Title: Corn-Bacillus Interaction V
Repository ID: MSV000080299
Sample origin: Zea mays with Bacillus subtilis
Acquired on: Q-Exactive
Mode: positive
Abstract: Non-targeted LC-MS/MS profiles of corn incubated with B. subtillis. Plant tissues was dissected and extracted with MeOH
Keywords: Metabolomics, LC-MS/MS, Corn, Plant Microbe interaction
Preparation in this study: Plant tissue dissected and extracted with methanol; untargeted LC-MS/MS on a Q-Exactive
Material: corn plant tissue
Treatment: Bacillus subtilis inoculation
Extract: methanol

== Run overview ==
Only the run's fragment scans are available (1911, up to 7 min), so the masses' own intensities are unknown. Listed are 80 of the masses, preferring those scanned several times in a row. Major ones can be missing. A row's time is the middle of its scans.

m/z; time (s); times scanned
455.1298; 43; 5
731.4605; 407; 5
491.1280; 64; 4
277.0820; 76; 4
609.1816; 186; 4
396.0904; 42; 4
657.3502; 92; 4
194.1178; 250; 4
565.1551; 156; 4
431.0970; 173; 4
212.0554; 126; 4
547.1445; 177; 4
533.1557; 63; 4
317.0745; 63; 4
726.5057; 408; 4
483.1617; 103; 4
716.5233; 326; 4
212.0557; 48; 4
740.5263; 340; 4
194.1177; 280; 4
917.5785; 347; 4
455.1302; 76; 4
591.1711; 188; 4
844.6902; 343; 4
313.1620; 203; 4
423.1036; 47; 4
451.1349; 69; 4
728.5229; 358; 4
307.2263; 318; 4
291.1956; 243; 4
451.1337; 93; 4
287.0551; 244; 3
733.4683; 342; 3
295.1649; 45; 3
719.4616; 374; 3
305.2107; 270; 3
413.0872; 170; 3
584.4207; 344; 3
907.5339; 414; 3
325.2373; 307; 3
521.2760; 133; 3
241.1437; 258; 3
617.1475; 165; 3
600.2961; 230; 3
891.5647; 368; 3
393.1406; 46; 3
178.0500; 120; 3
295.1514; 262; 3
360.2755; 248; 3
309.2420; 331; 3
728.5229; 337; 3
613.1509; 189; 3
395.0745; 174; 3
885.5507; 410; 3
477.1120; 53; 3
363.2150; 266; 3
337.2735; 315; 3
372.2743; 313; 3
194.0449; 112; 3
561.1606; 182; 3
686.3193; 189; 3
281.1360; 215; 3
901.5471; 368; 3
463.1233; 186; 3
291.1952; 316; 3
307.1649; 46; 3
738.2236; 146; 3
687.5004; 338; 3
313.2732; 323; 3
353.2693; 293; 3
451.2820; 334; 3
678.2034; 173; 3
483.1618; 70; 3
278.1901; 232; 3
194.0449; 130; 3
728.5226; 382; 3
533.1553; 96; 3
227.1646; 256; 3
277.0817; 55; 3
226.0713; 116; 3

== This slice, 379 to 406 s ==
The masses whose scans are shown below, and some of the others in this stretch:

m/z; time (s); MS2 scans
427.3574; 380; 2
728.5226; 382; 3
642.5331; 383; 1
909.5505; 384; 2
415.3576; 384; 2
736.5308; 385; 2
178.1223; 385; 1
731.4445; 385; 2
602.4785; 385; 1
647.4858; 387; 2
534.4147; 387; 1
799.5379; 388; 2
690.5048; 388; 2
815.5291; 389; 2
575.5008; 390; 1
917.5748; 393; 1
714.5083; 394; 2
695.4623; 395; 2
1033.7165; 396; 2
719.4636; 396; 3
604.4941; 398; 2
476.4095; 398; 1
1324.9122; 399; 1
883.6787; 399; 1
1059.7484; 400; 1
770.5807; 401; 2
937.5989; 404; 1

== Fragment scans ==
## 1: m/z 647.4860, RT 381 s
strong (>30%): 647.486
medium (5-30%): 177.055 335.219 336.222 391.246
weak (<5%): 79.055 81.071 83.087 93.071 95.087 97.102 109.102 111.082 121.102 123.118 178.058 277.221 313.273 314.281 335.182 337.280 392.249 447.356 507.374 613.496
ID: Likely formula C37H68O7 ([M+Na]+, ion C37H68NaO7+). Likely class: Glycerolipids. This scan alone may not settle the call.
Annotated peaks: 81.071 C6H9+ | 83.087 C6H11+ | 93.071 C7H9+ | 177.055 C10H9O3+ | 313.273 C19H37O3+ | 335.182 C17H28NaO5+ | 335.219 C18H32NaO4+ | 391.246 C21H36NaO5+ | 647.486 precursor

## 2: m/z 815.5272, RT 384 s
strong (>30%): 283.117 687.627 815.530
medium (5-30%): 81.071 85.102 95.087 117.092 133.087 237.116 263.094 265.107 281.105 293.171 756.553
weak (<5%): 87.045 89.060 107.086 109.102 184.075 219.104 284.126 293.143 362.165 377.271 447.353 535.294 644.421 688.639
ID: By mass alone: 89.060 C4H9O2+, 87.045 C4H7O2+. No formula scored well. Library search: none.

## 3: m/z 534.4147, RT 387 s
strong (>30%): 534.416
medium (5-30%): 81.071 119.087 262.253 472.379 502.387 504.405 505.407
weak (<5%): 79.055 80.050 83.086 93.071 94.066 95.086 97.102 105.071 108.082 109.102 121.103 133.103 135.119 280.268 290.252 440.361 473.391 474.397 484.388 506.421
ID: Best ion formula, uncertain: C32H56NO5+.
Annotated peaks: 79.055 C6H7+ | 80.050 C5H6N+ | 81.071 C6H9+ | 83.086 C6H11+ | 93.071 C7H9+ | 94.066 C6H8N+ | 95.086 C7H11+ | 105.071 C8H9+ | 108.082 C7H10N+ | 109.102 C8H13+ | 262.253 C18H32N+ | 472.379 C30H50NO3+ (C2H6O2 lost) | 504.405 C31H54NO4+ (CH2O lost) | 506.421 C31H56NO4+ (CO lost) | 534.416 precursor
Ranked candidates for C32H55NO5 [M+H]+: CCC=CCC=CCC=CCCCCCC(=O)OC(CCCCCC)CCCCCCC(=O)NCC(=O)O (0.04) | CCC=CCC=CCC=CCCCCCCCC(=O)OC(CCCCC)CCCCCC(=O)NCC(=O)O (0.03) | not listed (0.93)

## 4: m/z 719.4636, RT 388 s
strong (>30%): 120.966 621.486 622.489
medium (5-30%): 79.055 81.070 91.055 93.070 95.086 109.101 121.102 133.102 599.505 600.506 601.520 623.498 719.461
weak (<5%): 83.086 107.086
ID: Best ion formula, uncertain: C39H69NaO8P+.
Annotated peaks: 79.055 C6H7+ | 81.070 C6H9+ | 91.055 C7H7+ | 93.070 C7H9+ | 95.086 C7H11+ | 109.101 C8H13+ | 121.102 C9H13+ | 133.102 C10H13+ | 621.486 C39H66NaO4+ (H3PO4 lost) | 719.461 precursor

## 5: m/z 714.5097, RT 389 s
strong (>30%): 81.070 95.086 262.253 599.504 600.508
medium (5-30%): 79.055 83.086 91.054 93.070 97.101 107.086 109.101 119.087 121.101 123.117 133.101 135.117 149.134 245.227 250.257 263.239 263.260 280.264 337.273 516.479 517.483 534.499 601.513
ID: Best ion formula, uncertain: C39H73NO8P+.
Annotated peaks: 79.055 C6H7+ | 81.070 C6H9+ | 83.086 C6H11+ | 91.054 C7H7+ | 93.070 C7H9+ | 95.086 C7H11+ | 97.101 C7H13+ | 107.086 C8H11+ | 109.101 C8H13+ | 121.101 C9H13+ | 123.117 C9H15+ | 133.101 C10H13+ | 135.117 C10H15+ | 245.227 C18H29+ | 262.253 C18H32N+ | 280.264 C18H34NO+ | 337.273 C21H37O3+ | 516.479 C34H62NO2+ (C5H11O6P lost) | 517.483 C31H65O5+ (C8H8NO3P lost) | 534.499 C31H69NO3P+ (C8H4O5 lost)

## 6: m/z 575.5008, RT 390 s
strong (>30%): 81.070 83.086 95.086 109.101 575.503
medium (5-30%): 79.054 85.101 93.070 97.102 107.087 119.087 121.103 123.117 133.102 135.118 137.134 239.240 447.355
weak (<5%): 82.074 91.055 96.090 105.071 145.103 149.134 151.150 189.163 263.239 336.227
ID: Best ion formula, uncertain: C37H67O4+. This spectrum alone may not be enough to confirm it.
Annotated peaks: 79.054 C6H7+ | 81.070 C6H9+ | 83.086 C6H11+ | 85.101 C6H13+ | 91.055 C7H7+ | 93.070 C7H9+ | 95.086 C7H11+ | 97.102 C7H13+ | 105.071 C8H9+ | 109.101 C8H13+ | 123.117 C9H15+ | 133.102 C10H13+ | 135.118 C10H15+ | 575.503 precursor

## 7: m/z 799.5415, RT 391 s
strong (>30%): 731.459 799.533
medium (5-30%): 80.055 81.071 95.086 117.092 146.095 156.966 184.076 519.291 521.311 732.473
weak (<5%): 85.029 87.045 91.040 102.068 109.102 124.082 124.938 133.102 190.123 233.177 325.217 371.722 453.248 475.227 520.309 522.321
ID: By mass alone: 95.086 C7H11+, 87.045 C4H7O2+, 85.029 C4H5O2+, 81.071 C6H9+. No formula scored well. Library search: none.

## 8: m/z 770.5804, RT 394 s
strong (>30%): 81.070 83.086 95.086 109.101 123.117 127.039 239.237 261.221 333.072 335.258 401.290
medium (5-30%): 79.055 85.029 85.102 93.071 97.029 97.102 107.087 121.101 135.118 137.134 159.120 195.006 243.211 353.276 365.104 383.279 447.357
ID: By mass alone: 127.039 C6H7O3+, 123.117 C9H15+, 121.101 C9H13+, 109.101 C8H13+, 95.086 C7H11+, 83.086 C6H11+, 81.070 C6H9+. No formula scored well. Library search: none.

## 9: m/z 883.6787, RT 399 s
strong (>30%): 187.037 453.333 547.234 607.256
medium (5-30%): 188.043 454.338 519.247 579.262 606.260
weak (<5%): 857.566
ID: Likely formula C28H46O3 ([2M+Na]+, ion C56H92NaO6+). Another ion of the same compound would help confirm this.
Annotated peaks: 187.037 C9H8NaO3+ | 453.333 C28H46NaO3+

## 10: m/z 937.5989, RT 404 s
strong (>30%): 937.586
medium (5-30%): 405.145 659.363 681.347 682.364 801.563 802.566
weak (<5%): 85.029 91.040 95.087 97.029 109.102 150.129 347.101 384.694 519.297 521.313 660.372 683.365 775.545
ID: Mass differences fit C6H10O5 to 775.545. By mass alone: 97.029 C5H5O2+, 91.040 C3H7O3+, 85.029 C4H5O2+. No formula scored well. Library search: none.

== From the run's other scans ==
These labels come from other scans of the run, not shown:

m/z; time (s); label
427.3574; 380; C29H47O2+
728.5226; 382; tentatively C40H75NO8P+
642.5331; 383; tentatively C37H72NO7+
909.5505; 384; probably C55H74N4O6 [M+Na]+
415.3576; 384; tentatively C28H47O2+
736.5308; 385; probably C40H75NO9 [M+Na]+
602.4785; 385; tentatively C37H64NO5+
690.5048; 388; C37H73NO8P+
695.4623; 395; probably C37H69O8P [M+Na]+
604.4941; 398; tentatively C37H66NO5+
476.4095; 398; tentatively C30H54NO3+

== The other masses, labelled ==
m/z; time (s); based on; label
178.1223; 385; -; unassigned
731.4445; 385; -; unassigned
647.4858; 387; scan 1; probably C37H68O7 [M+Na]+
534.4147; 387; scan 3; tentatively C32H56NO5+
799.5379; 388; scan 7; unassigned
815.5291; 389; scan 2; unassigned
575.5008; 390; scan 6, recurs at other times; tentatively C37H67O4+ (perhaps background, or a peak's tail)
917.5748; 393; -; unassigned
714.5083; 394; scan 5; tentatively C39H73NO8P+
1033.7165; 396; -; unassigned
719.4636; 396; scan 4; tentatively C39H69NaO8P+
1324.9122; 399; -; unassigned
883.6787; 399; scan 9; probably C28H46O3 [2M+Na]+
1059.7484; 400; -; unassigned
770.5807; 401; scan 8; unassigned
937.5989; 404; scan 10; unassigned